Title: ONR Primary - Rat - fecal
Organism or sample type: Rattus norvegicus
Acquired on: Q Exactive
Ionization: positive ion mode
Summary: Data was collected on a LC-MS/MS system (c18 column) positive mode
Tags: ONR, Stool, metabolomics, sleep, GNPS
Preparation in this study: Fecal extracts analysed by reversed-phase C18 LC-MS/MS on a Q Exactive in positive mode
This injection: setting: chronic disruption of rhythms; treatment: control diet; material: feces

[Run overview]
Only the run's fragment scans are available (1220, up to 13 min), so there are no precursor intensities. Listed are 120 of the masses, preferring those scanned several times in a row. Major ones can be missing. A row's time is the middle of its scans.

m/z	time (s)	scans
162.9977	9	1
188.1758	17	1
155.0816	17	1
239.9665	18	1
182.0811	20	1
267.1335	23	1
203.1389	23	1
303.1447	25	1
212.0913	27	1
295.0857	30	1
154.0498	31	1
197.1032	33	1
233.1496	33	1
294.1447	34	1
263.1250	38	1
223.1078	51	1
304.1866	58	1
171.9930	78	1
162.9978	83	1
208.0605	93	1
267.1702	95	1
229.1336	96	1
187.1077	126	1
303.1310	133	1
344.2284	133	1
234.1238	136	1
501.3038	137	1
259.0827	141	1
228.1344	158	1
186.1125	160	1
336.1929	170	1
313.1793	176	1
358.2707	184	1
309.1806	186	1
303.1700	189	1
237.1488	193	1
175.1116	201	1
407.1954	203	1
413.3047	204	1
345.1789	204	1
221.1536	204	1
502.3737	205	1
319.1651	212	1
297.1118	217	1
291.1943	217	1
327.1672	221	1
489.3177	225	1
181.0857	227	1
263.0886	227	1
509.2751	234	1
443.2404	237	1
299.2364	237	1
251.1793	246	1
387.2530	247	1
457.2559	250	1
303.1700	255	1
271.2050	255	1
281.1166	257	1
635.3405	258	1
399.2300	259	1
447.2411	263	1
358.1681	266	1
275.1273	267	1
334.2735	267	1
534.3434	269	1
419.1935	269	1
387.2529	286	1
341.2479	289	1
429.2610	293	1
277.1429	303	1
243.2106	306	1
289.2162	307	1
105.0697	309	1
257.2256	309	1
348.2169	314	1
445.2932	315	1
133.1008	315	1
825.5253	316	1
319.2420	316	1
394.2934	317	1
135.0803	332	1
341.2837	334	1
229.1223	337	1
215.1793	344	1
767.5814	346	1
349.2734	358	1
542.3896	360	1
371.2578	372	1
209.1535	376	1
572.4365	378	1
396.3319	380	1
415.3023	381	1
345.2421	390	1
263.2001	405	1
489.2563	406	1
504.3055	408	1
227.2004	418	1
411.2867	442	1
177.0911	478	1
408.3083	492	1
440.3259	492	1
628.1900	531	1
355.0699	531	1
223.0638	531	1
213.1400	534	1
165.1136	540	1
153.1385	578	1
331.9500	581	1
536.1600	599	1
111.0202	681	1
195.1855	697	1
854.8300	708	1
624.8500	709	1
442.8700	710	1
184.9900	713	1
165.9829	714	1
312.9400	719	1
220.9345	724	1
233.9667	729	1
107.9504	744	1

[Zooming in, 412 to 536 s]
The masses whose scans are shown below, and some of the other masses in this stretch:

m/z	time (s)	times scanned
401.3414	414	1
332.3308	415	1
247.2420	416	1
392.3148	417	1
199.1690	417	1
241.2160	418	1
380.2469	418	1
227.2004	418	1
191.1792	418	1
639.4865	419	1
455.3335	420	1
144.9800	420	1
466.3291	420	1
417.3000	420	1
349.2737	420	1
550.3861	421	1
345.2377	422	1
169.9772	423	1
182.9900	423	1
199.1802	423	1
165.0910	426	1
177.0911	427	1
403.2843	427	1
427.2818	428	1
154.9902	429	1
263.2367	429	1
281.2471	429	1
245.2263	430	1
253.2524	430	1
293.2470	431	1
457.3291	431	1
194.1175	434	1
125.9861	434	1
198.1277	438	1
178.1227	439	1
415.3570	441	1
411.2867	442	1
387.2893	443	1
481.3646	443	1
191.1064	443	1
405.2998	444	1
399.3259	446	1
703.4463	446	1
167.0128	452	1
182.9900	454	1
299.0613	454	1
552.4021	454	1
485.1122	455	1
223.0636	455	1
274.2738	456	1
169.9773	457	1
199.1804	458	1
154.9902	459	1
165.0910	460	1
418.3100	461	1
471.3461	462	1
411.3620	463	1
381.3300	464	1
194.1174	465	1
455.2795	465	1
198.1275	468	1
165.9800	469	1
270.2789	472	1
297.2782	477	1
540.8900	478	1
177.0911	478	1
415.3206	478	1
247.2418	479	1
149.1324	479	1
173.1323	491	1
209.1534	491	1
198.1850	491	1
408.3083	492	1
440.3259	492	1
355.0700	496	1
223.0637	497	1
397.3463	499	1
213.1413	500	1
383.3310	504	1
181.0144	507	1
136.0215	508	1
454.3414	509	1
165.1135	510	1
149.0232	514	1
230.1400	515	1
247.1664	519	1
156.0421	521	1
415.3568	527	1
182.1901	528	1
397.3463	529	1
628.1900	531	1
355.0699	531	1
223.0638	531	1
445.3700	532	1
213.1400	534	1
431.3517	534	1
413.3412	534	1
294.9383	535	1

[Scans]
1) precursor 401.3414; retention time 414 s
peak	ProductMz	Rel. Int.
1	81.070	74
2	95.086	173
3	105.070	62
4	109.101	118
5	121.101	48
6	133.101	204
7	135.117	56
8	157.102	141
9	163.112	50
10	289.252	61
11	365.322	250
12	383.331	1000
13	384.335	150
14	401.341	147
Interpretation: [M+H]+ of C27H44O2; a weak lead is 7-Oxocholesterol, CC(C)CCCC(C)C1CCC2C3C(=O)C=C4CC(O)CCC4(C)C3CCC12C or something close to it. Likely class: Steroids and steroid derivatives.
Chance of each structure for C27H44O2 [M+H]+:
- 15% 7-Oxocholesterol, CC(C)CCCC(C)C1CCC2C3C(=O)C=C4CC(O)CCC4(C)C3CCC12C
- 12% alfacalcidol, C=C1C(=CC=C2CCCC3(C)C2CCC3C(C)CCCC(C)C)CC(O)CC1O
- 6% cholesta-5,7-dien-3beta,25-diol, CC(CCCC(C)(C)O)C1CCC2C3=CC=C4CC(O)CCC4(C)C3CCC21C
- 4% C=C1CCC(O)CC1=CC=C1CC(O)CC2(C)C1CCC2C(C)CCCC(C)C
- 4% cholesta-5,7-dien-3beta,4beta-diol, CC(C)CCCC(C)C1CCC2C3=CC=C4C(O)C(O)CCC4(C)C3CCC21C
- 59% not listed
Fragment ions:
- 81.070: C6H9+
- 95.086: C7H11+
- 105.070: C8H9+
- 109.101: C8H13+
- 121.101: C9H13+
- 133.101: C10H13+
- 135.117: C10H15+
- 157.102: C12H13+
- 163.112: C11H15O+
- 289.252: C20H33O+
- 365.322: C27H41+
- 383.331: C27H43O+
- 401.341: C27H45O2+ (precursor)

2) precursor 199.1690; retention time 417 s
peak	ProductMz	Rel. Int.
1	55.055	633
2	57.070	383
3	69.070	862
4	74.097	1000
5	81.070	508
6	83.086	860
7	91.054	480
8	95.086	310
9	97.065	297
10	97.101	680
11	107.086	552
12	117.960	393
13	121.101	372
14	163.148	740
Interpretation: Composition C12H23O2+; not identified further.
Fragment ions:
- 55.055: C4H7+
- 57.070: C4H9+
- 69.070: C5H9+
- 81.070: C6H9+
- 83.086: C6H11+
- 91.054: C7H7+
- 95.086: C7H11+
- 97.065: C6H9O+
- 97.101: C7H13+
- 107.086: C8H11+
- 121.101: C9H13+
- 163.148: C12H19+

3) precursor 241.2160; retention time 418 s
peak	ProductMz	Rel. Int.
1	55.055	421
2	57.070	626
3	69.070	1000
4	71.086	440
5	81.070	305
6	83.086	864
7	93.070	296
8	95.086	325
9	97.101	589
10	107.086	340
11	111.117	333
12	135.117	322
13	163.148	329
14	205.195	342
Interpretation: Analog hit: 16-hydroxypalmitic acid | O=C(O)CCCCCCCCCCCCCCCO | [M+H-H2O]+ | delta -14.0157 | -CH2. Ion formula C15H29O2+. The link is tentative.
Fragment ions:
- 55.055: C4H7+
- 57.070: C4H9+
- 69.070: C5H9+
- 71.086: C5H11+
- 81.070: C6H9+
- 83.086: C6H11+
- 93.070: C7H9+
- 95.086: C7H11+
- 97.101: C7H13+
- 107.086: C8H11+
- 111.117: C8H15+
- 163.148: C12H19+
- 205.195: C15H25+

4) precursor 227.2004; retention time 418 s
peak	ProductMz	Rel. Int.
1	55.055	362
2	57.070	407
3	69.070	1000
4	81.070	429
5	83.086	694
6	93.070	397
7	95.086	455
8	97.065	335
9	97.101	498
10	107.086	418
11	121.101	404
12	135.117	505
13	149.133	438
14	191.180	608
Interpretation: Composition C14H27O2+; not identified further.
Fragment ions:
- 55.055: C4H7+
- 57.070: C4H9+
- 69.070: C5H9+
- 81.070: C6H9+
- 83.086: C6H11+
- 93.070: C7H9+
- 95.086: C7H11+
- 97.065: C6H9O+
- 97.101: C7H13+
- 107.086: C8H11+
- 121.101: C9H13+
- 149.133: C11H17+
- 191.180: C14H23+

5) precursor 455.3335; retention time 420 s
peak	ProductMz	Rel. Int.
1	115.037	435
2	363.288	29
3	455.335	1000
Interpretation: Likely formula C24H48O6 ([M+Na]+, ion C24H48NaO6+).
Fragment ions:
- 115.037: C3H8NaO3+
- 363.288: C21H40NaO3+
- 455.335: C24H48NaO6+ (precursor)

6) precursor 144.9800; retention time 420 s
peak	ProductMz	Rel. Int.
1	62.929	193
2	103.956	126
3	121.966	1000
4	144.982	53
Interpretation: Likely inorganic or metal-containing ion. A better scan would help confirm this.

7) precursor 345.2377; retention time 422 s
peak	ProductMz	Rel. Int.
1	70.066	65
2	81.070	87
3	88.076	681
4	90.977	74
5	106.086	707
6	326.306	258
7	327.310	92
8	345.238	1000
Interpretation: Fragments with one fitting formula: 106.086 C4H12NO2+, 88.076 C4H10NO+, 81.070 C6H9+, 70.066 C4H8N+. No confident formula. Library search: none.

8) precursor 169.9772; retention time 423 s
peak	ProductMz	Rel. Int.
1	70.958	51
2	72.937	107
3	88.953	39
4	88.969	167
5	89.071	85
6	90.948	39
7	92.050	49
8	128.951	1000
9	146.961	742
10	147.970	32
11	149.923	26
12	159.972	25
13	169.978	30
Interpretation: Likely inorganic or metal-containing ion.

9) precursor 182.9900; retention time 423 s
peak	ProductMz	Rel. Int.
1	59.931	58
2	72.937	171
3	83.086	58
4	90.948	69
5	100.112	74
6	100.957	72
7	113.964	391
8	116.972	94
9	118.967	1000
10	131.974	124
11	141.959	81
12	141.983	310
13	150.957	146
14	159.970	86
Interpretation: Likely inorganic or metal-containing ion.

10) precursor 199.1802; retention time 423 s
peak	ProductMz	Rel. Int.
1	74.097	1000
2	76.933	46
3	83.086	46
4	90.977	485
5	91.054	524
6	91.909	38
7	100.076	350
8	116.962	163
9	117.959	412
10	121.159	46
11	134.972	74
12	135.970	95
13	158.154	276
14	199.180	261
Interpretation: Tentative composition C11H23N2O+.
Chance of each structure for C11H22N2O [M+H]+:
- 49% 3-cyclohexyl-1,1-diethylurea, CCN(CC)C(=O)NC1CCCCC1
- 51% not listed
Fragment ions:
- 74.097: C4H12N+
- 83.086: C6H11+
- 91.054: C7H7+
- 100.076: C5H10NO+
- 158.154: C9H20NO+
- 199.180: C11H23N2O+ (precursor)

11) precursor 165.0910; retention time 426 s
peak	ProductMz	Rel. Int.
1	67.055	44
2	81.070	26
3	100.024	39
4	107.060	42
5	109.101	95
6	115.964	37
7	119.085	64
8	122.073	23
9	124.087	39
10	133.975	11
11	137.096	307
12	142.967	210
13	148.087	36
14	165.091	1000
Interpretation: Likely formula C10H12O2 ([M+H]+, ion C10H13O2+).
Chance of each structure for C10H12O2 [M+H]+:
- 37% Duroquinone, CC1=C(C)C(=O)C(C)=C(C)C1=O
- 4% CC1=C2CCC(C)C=C2OC1=O
- 59% not listed
Fragment ions:
- 67.055: C5H7+
- 81.070: C6H9+
- 109.101: C8H13+
- 119.085: C9H11+
- 137.096: C9H13O+
- 165.091: C10H13O2+ (precursor)

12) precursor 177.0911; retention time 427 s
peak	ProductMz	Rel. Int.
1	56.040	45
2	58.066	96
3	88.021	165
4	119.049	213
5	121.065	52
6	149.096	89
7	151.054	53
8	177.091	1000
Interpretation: Composition C11H13O2+; not identified further. A better scan would help confirm this.

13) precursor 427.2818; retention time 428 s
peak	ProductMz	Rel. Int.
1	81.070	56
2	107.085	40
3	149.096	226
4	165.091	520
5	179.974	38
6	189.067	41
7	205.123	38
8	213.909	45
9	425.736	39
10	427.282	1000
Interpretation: Ranked ion formulas (unconfirmed): C20H44O7P+ 0.54; C25H40NaO4+ 0.14. If right, neutral C20H43O7P, [M+H]+. Assuming C20H44O7P+: fragment formulas: 205.123 C13H17O2+, 189.067 C8H14O3P+, 165.091 C10H13O2+, 149.096 C10H13O+, 107.085 C8H11+, 81.070 C6H9+. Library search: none.

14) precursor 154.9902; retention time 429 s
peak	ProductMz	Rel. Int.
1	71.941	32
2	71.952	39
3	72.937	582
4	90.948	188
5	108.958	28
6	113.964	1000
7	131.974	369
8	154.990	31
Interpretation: Likely inorganic or metal-containing ion.

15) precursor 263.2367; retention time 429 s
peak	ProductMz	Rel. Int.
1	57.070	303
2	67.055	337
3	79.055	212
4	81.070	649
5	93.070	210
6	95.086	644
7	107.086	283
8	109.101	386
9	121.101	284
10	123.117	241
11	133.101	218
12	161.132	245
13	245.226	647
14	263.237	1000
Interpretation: Composition C18H31O+; not identified further. Likely class: Fatty Acyls.
Fragment ions:
- 57.070: C4H9+
- 67.055: C5H7+
- 79.055: C6H7+
- 81.070: C6H9+
- 93.070: C7H9+
- 95.086: C7H11+
- 107.086: C8H11+
- 109.101: C8H13+
- 121.101: C9H13+
- 123.117: C9H15+
- 133.101: C10H13+
- 161.132: C12H17+
- 245.226: C18H29+
- 263.237: C18H31O+ (precursor)

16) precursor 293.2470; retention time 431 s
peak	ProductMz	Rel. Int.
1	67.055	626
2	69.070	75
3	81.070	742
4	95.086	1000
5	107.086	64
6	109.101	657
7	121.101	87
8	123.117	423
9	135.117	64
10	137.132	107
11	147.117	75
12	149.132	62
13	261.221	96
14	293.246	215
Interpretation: Probably FA 18:3 methyl ester, C19H32O2, as [M+H]+.
Fragment ions:
- 67.055: C5H7+
- 69.070: C5H9+
- 81.070: C6H9+
- 95.086: C7H11+
- 107.086: C8H11+
- 109.101: C8H13+
- 121.101: C9H13+
- 123.117: C9H15+
- 135.117: C10H15+
- 137.132: C10H17+
- 147.117: C11H15+
- 149.132: C11H17+
- 261.221: C18H29O+
- 293.246: C19H33O2+ (precursor)

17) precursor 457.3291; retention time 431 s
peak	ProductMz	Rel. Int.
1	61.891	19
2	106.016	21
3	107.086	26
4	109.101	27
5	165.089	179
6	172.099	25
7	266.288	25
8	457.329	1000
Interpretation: Fragments with one fitting formula: 109.101 C8H13+, 107.086 C8H11+. No confident formula. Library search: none.

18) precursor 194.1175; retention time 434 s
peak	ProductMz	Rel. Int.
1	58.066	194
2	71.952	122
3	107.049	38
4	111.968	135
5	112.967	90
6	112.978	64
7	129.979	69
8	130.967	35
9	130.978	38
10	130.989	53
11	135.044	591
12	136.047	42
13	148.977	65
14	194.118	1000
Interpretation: Likely formula C11H16NO2 ([M]+, ion C11H16NO2+).
Chance of each structure for C11H16NO2 [M]+:
- 53% (4-carboxyphenyl)methyl-trimethylazanium, C[N+](C)(C)Cc1ccc(C(=O)O)cc1
- 47% not listed
Fragment ions:
- 58.066: C3H8N+
- 107.049: C7H7O+
- 135.044: C8H7O2+
- 194.118: C11H16NO2+ (precursor)

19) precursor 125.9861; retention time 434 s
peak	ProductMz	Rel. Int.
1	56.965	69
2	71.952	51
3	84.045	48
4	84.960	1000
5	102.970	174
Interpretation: Probably not a sample metabolite as such: calcium adduct ion, CaC3H4NO2+.

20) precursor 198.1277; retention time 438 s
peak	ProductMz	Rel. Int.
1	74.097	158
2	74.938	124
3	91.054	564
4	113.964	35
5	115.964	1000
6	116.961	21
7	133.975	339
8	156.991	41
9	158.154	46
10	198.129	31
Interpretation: Composition C14H16N+; not identified further. Some main peaks are unassigned, so the spectrum may be mixed.

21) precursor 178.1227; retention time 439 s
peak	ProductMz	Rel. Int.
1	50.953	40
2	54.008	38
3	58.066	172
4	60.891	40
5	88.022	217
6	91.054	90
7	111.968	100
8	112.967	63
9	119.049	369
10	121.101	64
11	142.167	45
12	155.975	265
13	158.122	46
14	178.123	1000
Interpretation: Composition C11H16NO+; not identified further.

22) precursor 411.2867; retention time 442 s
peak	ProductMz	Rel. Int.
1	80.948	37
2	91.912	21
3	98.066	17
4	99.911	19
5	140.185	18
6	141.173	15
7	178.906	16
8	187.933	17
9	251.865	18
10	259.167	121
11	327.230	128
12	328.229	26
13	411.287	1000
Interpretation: Tentative composition C25H40NaO3+. A better scan would help confirm this.
Fragment ions:
- 259.167: C15H24NaO2+
- 327.230: C20H32NaO2+
- 411.287: C25H40NaO3+ (precursor)

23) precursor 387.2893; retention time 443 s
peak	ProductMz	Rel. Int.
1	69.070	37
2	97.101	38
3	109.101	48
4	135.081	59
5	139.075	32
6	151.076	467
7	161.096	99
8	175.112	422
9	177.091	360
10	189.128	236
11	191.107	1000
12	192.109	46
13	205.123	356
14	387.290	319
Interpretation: Tentative composition C25H39O3+.
Chance of each structure:
- 25% 11'-Carboxy-gamma-chromanol, Cc1c(O)cc2c(c1C)OC(C)(CCCC(C)CCCC(C)CCC(=O)O)CC2 as [M+H-H2O]+
- 6% CC(=O)C(C)CCCC(C)=CCCC1(C)CCc2c(C)c(O)c(C)c(C)c2O1 as [M+H]+
- 69% not listed
Fragment ions:
- 109.101: C8H13+
- 135.081: C9H11O+
- 151.076: C9H11O2+
- 161.096: C11H13O+
- 175.112: C12H15O+
- 177.091: C11H13O2+
- 189.128: C13H17O+
- 191.107: C12H15O2+
- 205.123: C13H17O2+
- 387.290: C25H39O3+ (precursor)

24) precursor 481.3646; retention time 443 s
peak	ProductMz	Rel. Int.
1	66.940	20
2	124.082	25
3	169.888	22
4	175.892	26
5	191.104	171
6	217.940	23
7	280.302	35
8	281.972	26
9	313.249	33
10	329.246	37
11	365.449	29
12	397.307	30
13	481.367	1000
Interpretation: Tentative composition C30H50NaO3+. A better scan would help confirm this.
Fragment ions:
- 191.104: C10H16NaO2+
- 313.249: C20H34NaO+
- 329.246: C20H34NaO2+
- 397.307: C25H42NaO2+
- 481.367: C30H50NaO3+ (precursor)

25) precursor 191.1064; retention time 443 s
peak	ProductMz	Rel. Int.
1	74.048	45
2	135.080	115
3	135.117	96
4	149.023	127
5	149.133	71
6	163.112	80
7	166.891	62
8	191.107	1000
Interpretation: Tentative composition C12H15O2+.

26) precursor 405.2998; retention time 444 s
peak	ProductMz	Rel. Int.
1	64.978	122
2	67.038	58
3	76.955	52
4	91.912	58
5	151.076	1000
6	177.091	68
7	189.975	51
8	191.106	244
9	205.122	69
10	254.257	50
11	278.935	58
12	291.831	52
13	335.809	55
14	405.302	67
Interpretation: [M+H]+ of C25H40O4; a weak lead is 11'-Carboxy-gamma-chromanol, Cc1c(O)cc2c(c1C)OC(C)(CCCC(C)CCCC(C)CCC(=O)O)CC2 or something close to it. A better scan would help confirm this.
Chance of each structure for C25H40O4 [M+H]+:
- 30% 11'-Carboxy-gamma-chromanol, Cc1c(O)cc2c(c1C)OC(C)(CCCC(C)CCCC(C)CCC(=O)O)CC2
- 70% not listed
Fragment ions:
- 151.076: C9H11O2+
- 177.091: C11H13O2+
- 191.106: C12H15O2+
- 205.122: C13H17O2+
- 405.302: C25H41O4+ (precursor)

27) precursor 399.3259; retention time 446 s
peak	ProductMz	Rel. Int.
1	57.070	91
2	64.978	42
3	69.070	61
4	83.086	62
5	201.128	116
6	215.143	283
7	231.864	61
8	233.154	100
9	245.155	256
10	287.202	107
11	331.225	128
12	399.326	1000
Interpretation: Tentative composition C27H43O2+.
Chance of each structure for C27H42O2 [M+H]+:
- 17% CC(C)CCCC(C)C1CCC2C3=CCC4CC(=O)CCC4(C)C3C(=O)CC21C
- 11% CCCCCC1CCC(C(=O)Oc2ccc(C3CCC(CCC)CC3)cc2)CC1
- 8% (4-hexylcyclohexyl) 4-(4-ethylcyclohexyl)benzoate, CCCCCCC1CCC(OC(=O)c2ccc(C3CCC(CC)CC3)cc2)CC1
- 64% not listed
Fragment ions:
- 57.070: C4H9+
- 69.070: C5H9+
- 83.086: C6H11+
- 201.128: C14H17O+
- 215.143: C15H19O+
- 233.154: C15H21O2+
- 245.155: C16H21O2+
- 287.202: C19H27O2+
- 399.326: C27H43O2+ (precursor)

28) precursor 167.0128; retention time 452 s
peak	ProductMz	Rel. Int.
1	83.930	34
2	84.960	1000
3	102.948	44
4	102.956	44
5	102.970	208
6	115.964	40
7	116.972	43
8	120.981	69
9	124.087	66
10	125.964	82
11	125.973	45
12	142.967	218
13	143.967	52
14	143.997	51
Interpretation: Likely inorganic or metal-containing ion.

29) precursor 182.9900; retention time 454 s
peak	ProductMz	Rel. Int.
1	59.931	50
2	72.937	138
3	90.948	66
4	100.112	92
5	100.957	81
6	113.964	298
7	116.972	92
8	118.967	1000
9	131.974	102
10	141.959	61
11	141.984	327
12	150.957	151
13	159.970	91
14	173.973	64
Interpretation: Likely inorganic or metal-containing ion.

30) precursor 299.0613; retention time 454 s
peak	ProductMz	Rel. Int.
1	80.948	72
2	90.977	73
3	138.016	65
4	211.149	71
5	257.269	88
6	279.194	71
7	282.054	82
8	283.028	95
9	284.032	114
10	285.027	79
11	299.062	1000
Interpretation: Tentative composition C12H16N2O3PS+. A better scan would help confirm this.

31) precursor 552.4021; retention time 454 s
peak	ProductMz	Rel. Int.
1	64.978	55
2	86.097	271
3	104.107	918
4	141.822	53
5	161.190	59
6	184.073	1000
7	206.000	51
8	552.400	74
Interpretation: [M+H]+ of LPC 20:0, C28H58NO7P (rule-based lipid annotation). The spectrum gives chain length, not branching or attachment site.
Fragment ions:
- 86.097: C5H12N+
- 104.107: C5H14NO+
- 184.073: C5H15NO4P+
- 552.400: C28H59NO7P+ (precursor)

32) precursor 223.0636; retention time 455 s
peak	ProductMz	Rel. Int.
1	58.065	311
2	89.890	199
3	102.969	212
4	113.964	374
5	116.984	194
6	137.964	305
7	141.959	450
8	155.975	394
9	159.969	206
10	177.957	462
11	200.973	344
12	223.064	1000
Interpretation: Likely inorganic or metal-containing ion.

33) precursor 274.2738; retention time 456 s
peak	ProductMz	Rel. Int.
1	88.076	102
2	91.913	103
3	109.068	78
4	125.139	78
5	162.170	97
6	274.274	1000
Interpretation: Composition C16H36NO2+; not identified further.

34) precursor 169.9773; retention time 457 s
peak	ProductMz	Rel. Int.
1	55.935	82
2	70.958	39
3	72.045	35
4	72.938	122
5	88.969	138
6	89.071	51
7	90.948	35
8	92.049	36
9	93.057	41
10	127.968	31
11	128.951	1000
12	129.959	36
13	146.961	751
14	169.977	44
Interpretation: Likely inorganic or metal-containing ion.

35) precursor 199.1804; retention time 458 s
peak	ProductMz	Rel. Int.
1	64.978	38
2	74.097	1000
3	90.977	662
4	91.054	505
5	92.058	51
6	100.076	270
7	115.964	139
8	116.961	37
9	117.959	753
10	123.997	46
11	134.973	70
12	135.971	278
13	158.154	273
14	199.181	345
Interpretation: Tentative composition C11H23N2O+. Likely class: Organic carbonic acids and derivatives.
Chance of each structure for C11H22N2O [M+H]+:
- 49% 3-cyclohexyl-1,1-diethylurea, CCN(CC)C(=O)NC1CCCCC1
- 51% not listed
Fragment ions:
- 74.097: C4H12N+
- 91.054: C7H7+
- 100.076: C5H10NO+
- 158.154: C9H20NO+
- 199.181: C11H23N2O+ (precursor)

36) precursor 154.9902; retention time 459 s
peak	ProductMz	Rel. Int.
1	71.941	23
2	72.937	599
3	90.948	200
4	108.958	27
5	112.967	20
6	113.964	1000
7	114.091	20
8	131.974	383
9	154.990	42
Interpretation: Likely inorganic or metal-containing ion.

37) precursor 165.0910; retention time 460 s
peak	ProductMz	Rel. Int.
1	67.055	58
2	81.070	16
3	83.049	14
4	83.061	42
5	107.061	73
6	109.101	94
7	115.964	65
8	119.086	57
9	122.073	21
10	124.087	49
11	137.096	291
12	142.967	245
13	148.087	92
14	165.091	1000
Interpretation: Likely formula C10H12O2 ([M+H]+, ion C10H13O2+).

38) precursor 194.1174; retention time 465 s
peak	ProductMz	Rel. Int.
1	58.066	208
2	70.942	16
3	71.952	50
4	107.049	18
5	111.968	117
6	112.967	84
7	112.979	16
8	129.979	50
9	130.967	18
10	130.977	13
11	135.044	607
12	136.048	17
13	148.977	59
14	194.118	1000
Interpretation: Likely formula C11H16NO2 ([M]+, ion C11H16NO2+).
Chance of each structure for C11H16NO2 [M]+:
- 53% (4-carboxyphenyl)methyl-trimethylazanium, C[N+](C)(C)Cc1ccc(C(=O)O)cc1
- 47% not listed
Fragment ions:
- 58.066: C3H8N+
- 135.044: C8H7O2+
- 194.118: C11H16NO2+ (precursor)

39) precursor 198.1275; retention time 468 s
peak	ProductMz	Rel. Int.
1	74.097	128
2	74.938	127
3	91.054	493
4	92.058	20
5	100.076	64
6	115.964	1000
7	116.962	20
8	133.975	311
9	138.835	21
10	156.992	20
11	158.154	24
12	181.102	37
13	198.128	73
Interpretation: Composition C14H16N+; not identified further. Some main peaks are unassigned, so the spectrum may be mixed.

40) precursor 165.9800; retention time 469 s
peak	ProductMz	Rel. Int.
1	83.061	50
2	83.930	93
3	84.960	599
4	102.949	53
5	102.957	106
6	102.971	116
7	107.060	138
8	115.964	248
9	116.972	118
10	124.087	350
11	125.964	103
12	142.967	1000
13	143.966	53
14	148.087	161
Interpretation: Likely inorganic or metal-containing ion.

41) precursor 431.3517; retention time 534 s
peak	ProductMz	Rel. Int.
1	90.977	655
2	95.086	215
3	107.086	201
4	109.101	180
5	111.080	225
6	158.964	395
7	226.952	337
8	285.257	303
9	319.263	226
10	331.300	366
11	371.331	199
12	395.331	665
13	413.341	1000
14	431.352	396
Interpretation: Composition C28H47O3+; not identified further. Likely class: Steroids and steroid derivatives.
Fragment ions:
- 95.086: C7H11+
- 107.086: C8H11+
- 109.101: C8H13+
- 111.080: C7H11O+
- 285.257: C21H33+
- 319.263: C21H35O2+
- 331.300: C23H39O+
- 371.331: C26H43O+
- 395.331: C28H43O+
- 413.341: C28H45O2+
- 431.352: C28H47O3+ (precursor)

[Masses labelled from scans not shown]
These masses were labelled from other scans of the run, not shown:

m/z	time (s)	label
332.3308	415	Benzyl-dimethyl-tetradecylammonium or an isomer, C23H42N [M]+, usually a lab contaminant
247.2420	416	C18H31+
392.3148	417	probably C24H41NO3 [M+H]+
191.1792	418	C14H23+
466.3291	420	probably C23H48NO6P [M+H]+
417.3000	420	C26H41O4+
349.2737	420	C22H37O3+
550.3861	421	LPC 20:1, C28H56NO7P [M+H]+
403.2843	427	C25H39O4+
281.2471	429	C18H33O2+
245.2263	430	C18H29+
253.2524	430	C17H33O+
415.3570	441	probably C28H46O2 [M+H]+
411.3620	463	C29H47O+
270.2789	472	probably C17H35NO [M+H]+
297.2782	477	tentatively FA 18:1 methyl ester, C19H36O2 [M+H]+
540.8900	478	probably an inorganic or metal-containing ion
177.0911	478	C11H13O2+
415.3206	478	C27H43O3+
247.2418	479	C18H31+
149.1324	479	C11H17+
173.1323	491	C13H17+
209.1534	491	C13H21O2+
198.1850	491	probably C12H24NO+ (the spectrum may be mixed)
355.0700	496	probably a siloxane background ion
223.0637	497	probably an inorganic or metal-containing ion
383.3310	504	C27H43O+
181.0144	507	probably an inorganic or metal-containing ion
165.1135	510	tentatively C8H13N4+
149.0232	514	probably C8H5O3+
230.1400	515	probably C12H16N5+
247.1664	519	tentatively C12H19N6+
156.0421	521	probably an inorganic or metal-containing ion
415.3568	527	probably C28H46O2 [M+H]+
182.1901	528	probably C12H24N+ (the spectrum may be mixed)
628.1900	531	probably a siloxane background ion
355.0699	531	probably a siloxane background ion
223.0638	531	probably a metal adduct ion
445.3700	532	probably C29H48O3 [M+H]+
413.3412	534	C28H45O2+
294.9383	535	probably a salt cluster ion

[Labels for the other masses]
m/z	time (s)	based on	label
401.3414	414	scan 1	tentatively 7-Oxocholesterol or an isomer, C27H44O2 [M+H]+
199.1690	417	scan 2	C12H23O2+
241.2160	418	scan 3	C15H29O2+
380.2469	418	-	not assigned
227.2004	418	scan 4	C14H27O2+
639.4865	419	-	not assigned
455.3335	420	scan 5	probably C24H48O6 [M+Na]+
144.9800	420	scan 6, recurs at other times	probably an inorganic or metal-containing ion (perhaps background, or a peak's tail)
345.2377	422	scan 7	not assigned
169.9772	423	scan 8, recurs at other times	probably an inorganic or metal-containing ion (perhaps background, or a peak's tail)
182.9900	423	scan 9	probably an inorganic or metal-containing ion
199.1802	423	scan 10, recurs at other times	tentatively C11H23N2O+ (perhaps background, or a peak's tail)
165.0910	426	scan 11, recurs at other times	probably C10H12O2 [M+H]+ (perhaps background, or a peak's tail)
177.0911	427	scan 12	probably C11H13O2+
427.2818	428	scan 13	not assigned
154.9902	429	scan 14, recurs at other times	probably an inorganic or metal-containing ion (perhaps background, or a peak's tail)
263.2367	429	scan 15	C18H31O+
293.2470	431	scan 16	likely FA 18:3 methyl ester, C19H32O2 [M+H]+
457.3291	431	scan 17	not assigned
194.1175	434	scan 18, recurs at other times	probably C11H16NO2 [M]+ (perhaps background, or a peak's tail)
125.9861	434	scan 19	probably a calcium adduct ion
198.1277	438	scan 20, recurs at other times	probably C14H16N+ (the spectrum may be mixed) (perhaps background, or a peak's tail)
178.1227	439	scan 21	probably C11H16NO+
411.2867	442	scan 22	tentatively C25H40NaO3+
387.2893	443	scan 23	tentatively C25H39O3+
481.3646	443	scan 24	tentatively C30H50NaO3+
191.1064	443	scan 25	tentatively C12H15O2+
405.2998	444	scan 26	tentatively 11'-Carboxy-gamma-chromanol or an isomer, C25H40O4 [M+H]+
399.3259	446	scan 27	tentatively C27H43O2+
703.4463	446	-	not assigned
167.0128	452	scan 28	probably an inorganic or metal-containing ion
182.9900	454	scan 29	probably an inorganic or metal-containing ion
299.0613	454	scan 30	tentatively C12H16N2O3PS+
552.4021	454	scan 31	LPC 20:0, C28H58NO7P [M+H]+
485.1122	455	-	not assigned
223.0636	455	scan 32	probably an inorganic or metal-containing ion
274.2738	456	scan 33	probably C16H36NO2+
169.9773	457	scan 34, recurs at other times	probably an inorganic or metal-containing ion (perhaps background, or a peak's tail)
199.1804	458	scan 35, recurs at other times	tentatively C11H23N2O+ (perhaps background, or a peak's tail)
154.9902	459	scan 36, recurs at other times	probably an inorganic or metal-containing ion (perhaps background, or a peak's tail)
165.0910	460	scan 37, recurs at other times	probably C10H12O2 [M+H]+ (perhaps background, or a peak's tail)
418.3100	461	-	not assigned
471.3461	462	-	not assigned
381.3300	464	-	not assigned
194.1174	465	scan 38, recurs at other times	probably C11H16NO2 [M]+ (perhaps background, or a peak's tail)
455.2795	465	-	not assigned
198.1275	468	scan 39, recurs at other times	probably C14H16N+ (the spectrum may be mixed) (perhaps background, or a peak's tail)
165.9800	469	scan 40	probably an inorganic or metal-containing ion
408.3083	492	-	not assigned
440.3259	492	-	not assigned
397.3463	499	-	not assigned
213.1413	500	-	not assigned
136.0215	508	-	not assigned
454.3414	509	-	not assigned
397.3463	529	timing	probably [M+H-H2O]+ of the molecule that gives 415.3568 (C28H46O2)
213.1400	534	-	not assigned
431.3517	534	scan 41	C28H47O3+

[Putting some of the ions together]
- At 527 s, 2 masses probably come from one molecule, C28H46O2: 415.3568 [M+H]+ and 397.3463 [M+H-H2O]+.